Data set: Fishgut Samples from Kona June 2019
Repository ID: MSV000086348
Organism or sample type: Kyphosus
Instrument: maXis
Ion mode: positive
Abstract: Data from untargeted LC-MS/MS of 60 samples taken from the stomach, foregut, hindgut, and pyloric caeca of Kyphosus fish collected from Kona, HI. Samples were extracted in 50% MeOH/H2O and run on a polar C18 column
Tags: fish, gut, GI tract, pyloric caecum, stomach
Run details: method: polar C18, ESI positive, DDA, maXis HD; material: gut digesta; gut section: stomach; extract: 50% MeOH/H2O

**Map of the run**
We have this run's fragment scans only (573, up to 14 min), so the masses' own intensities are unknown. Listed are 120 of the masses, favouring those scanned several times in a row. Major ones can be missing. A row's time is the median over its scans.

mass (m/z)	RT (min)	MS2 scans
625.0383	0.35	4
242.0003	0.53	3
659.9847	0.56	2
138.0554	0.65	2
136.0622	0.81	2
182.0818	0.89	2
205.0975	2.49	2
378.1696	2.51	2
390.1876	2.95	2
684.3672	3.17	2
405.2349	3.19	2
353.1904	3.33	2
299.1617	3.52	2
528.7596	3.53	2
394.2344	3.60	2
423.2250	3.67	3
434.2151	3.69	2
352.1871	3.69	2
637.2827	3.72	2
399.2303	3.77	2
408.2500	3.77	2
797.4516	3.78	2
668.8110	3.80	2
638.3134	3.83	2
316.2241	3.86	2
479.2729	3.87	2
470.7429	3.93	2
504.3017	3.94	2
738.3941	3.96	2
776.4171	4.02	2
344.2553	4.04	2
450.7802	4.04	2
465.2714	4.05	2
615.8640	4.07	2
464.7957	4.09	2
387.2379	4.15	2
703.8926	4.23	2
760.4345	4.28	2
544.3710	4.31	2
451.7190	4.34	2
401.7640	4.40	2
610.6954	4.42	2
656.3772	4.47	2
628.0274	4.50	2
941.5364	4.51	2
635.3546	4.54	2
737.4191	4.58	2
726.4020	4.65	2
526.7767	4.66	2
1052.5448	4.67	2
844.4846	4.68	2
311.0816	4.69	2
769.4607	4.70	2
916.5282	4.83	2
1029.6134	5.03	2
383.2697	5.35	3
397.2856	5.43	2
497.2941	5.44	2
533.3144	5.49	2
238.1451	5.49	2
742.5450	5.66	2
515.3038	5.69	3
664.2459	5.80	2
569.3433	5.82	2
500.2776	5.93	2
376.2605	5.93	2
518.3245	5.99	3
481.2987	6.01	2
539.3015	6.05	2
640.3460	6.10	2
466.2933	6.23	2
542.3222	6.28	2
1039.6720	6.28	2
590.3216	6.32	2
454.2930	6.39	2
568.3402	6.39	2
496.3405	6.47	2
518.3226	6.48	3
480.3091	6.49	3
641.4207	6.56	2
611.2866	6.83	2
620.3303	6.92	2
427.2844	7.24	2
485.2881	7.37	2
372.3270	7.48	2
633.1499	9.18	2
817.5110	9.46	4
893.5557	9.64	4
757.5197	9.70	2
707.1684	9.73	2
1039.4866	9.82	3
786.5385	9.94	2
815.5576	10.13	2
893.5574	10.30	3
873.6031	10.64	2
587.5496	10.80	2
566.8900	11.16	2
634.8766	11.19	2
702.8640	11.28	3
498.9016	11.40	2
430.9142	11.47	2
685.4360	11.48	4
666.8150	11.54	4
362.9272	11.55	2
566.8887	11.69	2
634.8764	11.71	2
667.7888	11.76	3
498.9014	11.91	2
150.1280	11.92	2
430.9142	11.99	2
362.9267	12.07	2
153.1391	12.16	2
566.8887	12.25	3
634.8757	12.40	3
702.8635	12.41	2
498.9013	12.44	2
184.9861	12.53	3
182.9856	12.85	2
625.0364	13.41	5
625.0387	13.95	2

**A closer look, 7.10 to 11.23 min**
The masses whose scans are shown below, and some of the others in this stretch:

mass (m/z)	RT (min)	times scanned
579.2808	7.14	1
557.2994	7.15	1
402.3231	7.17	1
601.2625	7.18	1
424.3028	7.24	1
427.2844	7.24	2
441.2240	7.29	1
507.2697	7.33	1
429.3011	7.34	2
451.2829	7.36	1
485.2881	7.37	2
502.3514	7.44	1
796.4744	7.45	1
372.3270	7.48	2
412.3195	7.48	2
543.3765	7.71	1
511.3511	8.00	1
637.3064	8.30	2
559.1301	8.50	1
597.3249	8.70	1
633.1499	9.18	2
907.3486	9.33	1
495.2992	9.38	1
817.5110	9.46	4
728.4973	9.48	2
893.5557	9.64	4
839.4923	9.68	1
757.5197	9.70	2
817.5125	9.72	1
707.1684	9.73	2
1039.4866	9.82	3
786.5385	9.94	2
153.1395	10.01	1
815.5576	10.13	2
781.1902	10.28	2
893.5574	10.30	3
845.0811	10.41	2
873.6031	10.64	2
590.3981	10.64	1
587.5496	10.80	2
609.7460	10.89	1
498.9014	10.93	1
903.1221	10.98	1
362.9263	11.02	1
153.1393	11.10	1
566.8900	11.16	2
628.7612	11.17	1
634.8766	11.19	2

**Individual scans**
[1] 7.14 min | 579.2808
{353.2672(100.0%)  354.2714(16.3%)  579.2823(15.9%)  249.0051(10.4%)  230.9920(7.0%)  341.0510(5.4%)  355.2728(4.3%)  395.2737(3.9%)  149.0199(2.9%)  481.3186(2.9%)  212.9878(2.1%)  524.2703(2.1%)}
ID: Likely the lipid SQMG 16:0 (C25H48O11S, [M+Na]+). (p = 0.75)

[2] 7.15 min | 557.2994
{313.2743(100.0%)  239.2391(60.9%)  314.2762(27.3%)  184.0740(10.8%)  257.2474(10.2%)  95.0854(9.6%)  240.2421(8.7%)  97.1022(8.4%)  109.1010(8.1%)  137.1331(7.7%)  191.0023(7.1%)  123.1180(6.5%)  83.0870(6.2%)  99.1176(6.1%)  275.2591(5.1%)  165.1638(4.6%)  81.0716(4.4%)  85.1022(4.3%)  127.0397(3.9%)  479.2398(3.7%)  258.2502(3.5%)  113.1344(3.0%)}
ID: Comes out with scan 1, and the two masses fit one molecule, C25H48O11S, as [M+Na]+ there and [M+H]+ here. A weak lead: SQMG 16:0, C25H48O11S, [M+H]+. (p = 0.65)

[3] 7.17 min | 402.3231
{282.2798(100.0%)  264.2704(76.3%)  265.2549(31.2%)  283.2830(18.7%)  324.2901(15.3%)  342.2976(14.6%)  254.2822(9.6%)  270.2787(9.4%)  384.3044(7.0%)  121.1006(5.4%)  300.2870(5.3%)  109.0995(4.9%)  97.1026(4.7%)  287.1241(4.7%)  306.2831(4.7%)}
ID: Ranked ion formulas (unconfirmed): C22H44NO5+, score 0.64.

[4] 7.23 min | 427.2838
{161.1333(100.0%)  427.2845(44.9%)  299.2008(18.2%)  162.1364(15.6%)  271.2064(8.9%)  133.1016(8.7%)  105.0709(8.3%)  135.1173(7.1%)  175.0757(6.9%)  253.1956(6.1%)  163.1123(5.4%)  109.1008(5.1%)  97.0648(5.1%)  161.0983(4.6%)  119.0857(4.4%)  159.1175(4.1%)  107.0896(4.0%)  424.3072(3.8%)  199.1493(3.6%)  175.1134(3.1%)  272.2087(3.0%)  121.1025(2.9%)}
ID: Ranked ion formulas (unconfirmed): C27H39O4+, score 0.44. By mass alone: 161.1333 C12H17+, 135.1173 C10H15+, 133.1016 C10H13+, 109.1008 C8H13+, 105.0709 C8H9+.

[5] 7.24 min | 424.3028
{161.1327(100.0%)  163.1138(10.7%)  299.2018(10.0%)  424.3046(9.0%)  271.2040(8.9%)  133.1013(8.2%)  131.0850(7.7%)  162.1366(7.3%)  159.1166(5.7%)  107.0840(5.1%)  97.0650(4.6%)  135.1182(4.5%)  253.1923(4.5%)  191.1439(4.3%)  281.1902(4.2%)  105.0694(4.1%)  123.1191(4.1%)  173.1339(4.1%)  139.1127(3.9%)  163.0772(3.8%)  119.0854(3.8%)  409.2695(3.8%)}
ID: By mass alone: 161.1327 C12H17+, 159.1166 C12H15+, 133.1013 C10H13+.

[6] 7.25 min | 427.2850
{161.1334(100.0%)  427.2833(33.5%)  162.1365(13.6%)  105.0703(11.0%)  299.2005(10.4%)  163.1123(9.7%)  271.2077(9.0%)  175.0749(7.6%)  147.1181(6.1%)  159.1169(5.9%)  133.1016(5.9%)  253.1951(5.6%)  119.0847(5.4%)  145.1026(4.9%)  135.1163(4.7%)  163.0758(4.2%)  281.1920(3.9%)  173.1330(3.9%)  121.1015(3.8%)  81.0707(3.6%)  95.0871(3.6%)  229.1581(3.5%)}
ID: Ranked ion formulas (unconfirmed): C27H39O4+, score 0.79. By mass alone: 161.1334 C12H17+, 159.1169 C12H15+, 147.1181 C11H15+, 133.1016 C10H13+, 105.0703 C8H9+.

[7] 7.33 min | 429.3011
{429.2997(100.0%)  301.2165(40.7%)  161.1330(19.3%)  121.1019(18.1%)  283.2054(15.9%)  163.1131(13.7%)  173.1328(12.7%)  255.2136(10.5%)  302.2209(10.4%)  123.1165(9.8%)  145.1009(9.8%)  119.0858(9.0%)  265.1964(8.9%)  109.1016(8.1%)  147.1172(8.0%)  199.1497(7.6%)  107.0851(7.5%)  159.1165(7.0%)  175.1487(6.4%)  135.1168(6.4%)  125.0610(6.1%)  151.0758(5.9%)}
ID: Composition C27H41O4+; not identified further. (p = 0.99).
Structure candidates for C27H40O4 [M+H]+, most likely first:
  CC(=O)OC1CC2C3(C)CCCC(C)(C)C3CCC2(C)C2CC=C(C=O)C(C=O)C12C, p=0.12
  something else, p=0.88

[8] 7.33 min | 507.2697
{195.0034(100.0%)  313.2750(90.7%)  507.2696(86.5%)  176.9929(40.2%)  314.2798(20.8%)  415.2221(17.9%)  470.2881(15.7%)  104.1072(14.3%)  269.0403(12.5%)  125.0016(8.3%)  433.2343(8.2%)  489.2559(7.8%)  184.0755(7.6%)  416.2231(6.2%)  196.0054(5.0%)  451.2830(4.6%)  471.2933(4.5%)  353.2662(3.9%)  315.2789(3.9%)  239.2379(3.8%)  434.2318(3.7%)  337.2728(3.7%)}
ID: Likely the lipid LPG 16:0 (C22H45O9P, [M+Na]+). (p = 0.89)

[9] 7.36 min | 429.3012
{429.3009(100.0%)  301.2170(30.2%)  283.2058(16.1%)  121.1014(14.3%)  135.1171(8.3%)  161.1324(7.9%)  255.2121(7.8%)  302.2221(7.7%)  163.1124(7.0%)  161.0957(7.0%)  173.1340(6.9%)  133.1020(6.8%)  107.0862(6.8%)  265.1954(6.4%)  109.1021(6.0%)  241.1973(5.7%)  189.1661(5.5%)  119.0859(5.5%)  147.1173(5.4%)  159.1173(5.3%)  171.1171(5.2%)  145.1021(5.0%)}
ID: Composition C27H41O4+; not identified further. (p = 0.99). Class: Prenol lipids.
Structure candidates for C27H40O4 [M+H]+, most likely first:
  CC(=O)OC1CC2C3(C)CCCC(C)(C)C3CCC2(C)C2CC=C(C=O)C(C=O)C12C, p=0.12
  something else, p=0.88

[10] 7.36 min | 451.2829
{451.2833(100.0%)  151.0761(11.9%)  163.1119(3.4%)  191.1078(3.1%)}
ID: Composition C27H40NaO4+; not identified further. Another ion of the same compound would help confirm this. (p = 0.97)

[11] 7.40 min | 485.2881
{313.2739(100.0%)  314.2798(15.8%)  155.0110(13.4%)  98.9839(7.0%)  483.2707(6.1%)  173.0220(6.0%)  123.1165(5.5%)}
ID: Appears at about the same time as scan 8, and the two masses fit one molecule, C22H45O9P, as [M+Na]+ there and [M+H]+ here. Fragments: 313.2739 C19H37O3+, 173.0220 C3H10O6P+, 155.0110 C3H8O5P+, 123.1165 C9H15+, 98.9839 H4O4P+. Likely the lipid LPG 16:0 (C22H45O9P, [M+H]+). (p = 0.88)

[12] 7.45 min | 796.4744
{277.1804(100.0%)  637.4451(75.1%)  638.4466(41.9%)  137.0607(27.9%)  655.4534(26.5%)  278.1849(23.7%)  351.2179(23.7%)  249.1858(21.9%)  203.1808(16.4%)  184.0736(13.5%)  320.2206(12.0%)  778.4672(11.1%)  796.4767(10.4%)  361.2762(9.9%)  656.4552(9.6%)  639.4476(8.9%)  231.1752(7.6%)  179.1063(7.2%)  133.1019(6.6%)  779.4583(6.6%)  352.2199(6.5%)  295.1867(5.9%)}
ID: Precursor loses H2O to 778.4672. By mass alone: 137.0607 C8H9O2+, 133.1019 C10H13+.

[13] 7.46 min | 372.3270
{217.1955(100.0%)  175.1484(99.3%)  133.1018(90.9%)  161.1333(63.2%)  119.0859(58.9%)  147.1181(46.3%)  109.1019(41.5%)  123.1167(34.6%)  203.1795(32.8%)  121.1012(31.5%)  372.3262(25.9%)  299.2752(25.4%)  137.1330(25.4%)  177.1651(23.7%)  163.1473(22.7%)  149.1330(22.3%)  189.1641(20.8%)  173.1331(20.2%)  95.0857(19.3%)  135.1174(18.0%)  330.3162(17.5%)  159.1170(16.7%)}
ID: Ion formula probably C25H42NO+. (p = 0.83)

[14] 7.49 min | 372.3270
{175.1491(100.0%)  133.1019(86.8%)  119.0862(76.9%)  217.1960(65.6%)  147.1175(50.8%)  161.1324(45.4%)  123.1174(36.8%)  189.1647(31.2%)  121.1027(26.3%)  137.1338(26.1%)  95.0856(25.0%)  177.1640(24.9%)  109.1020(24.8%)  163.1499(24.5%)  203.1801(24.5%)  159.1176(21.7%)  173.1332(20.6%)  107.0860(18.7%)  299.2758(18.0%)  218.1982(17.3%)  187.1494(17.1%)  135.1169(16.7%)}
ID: Fragment formulas: 217.1960 C16H25+, 175.1491 C13H19+, 133.1019 C10H13+, 119.0862 C9H11+. Ion formula probably C25H42NO+. (p = 0.83)

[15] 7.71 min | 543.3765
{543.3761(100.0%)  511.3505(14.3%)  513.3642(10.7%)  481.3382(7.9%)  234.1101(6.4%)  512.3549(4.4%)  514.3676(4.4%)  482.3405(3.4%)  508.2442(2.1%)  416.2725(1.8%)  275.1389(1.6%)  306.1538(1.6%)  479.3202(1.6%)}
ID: Ion C30H52N2NaO5+, likely [M+Na]+ of C30H52N2O5; structure open.

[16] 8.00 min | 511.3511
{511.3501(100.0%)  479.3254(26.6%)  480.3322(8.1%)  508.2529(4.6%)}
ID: Composition C29H48N2NaO4+; not identified further. (p = 0.96)

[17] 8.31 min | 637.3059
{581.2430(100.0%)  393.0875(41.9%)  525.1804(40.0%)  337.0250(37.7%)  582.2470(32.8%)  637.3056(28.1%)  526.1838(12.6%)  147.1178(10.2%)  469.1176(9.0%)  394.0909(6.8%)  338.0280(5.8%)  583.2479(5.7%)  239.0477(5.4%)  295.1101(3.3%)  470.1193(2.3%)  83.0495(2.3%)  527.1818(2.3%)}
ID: Assigned product ions: 581.2430 C29H43O8P2+, 525.1804 C25H35O8P2+, 393.0875 C15H23O8P2+. Ion formula probably C33H51O8P2+. (p = 0.58).
Structure candidates for C33H50O8P2 [M+H]+, most likely first:
  CC(C)(C)c1ccc(OP2(=O)OCC3(CO2)COP(=O)(Oc2ccc(C(C)(C)C)cc2C(C)(C)C)OC3)c(C(C)(C)C)c1, p=0.47
  something else, p=0.53

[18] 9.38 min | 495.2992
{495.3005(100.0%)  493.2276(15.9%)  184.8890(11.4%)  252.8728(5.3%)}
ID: Composition C29H45NaO3P+; not identified further. Another ion of the same compound would help confirm this.

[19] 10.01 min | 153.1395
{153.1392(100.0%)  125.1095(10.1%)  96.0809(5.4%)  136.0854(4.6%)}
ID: Ion formula probably C9H17N2+.

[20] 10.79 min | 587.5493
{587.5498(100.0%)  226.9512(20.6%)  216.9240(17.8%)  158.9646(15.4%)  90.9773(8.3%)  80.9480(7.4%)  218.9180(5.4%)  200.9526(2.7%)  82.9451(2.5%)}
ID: Likely inorganic or metal-containing ion. (p = 0.80)

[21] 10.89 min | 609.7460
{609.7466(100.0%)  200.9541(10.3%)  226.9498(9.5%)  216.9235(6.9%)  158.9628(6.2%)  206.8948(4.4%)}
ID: Likely inorganic or metal-containing ion. (p = 0.65)

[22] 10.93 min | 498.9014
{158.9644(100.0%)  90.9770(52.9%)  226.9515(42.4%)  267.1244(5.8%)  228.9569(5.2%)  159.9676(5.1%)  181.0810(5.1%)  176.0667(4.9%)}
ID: Likely salt cluster ion. (p = 0.96)

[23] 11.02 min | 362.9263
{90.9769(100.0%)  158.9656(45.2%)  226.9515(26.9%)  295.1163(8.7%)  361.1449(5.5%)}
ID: Likely salt cluster ion. (p = 0.80)

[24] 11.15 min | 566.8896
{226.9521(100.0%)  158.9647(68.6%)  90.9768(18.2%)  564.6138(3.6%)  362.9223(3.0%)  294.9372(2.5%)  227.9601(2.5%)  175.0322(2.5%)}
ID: Likely salt cluster ion. (p = 0.80)

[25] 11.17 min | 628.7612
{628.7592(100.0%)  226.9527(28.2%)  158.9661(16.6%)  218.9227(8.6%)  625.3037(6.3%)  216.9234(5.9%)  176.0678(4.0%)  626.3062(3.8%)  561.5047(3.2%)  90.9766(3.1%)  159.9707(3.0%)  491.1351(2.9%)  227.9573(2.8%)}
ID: Likely inorganic or metal-containing ion. (p = 0.80)

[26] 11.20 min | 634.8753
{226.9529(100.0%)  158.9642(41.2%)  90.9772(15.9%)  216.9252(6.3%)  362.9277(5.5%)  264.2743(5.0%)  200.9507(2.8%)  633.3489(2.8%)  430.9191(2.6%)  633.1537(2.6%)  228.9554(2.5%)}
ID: Likely salt cluster ion. (p = 0.80)

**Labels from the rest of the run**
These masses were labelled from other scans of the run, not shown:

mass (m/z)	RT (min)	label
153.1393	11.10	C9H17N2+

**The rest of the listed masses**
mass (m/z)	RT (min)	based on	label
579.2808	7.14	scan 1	likely SQMG 16:0, C25H48O11S [M+Na]+
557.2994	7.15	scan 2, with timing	probably [M+H]+ of the molecule that gives 579.2808 (likely SQMG 16:0)
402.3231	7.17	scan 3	unknown
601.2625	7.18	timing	probably [M+2Na-H]+ of the molecule that gives 579.2808 (likely SQMG 16:0)
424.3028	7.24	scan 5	unknown
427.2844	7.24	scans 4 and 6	unknown
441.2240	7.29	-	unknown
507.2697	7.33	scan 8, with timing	probably [M+Na]+ of the molecule that gives 485.2881 (likely LPG 16:0)
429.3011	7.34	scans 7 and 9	C27H41O4+
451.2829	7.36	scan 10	probably C27H40NaO4+
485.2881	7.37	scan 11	likely LPG 16:0, C22H45O9P [M+H]+
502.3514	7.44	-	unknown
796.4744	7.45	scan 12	unknown
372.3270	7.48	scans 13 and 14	tentatively C25H42NO+
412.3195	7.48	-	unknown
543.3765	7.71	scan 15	probably C30H52N2O5 [M+Na]+
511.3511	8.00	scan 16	C29H48N2NaO4+
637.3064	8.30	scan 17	tentatively C33H51O8P2+
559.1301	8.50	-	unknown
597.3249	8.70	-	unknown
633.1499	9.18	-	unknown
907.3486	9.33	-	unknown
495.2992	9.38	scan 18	probably C29H45NaO3P+
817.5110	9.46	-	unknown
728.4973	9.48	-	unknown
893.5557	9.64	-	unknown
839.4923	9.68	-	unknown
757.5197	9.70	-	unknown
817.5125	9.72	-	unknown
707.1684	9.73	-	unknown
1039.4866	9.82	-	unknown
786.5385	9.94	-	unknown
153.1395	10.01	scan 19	tentatively C9H17N2+
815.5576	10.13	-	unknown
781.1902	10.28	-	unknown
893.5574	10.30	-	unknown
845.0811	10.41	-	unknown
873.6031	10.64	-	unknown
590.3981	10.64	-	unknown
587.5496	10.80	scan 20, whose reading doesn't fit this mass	unknown
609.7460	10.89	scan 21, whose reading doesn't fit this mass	unknown
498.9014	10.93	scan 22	probably a salt cluster ion
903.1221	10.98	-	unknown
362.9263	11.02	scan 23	probably a salt cluster ion
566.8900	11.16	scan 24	probably a salt cluster ion
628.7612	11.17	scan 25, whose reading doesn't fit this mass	unknown
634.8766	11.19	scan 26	probably a salt cluster ion

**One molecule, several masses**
- At 7.14 min, 3 masses probably come from one molecule, likely SQMG 16:0 (C25H48O11S): 579.2808 [M+Na]+, 557.2994 [M+H]+ and 601.2625 [M+2Na-H]+.
- At 7.37 min, 2 masses probably come from one molecule, likely LPG 16:0 (C22H45O9P): 485.2881 [M+H]+ and 507.2697 [M+Na]+.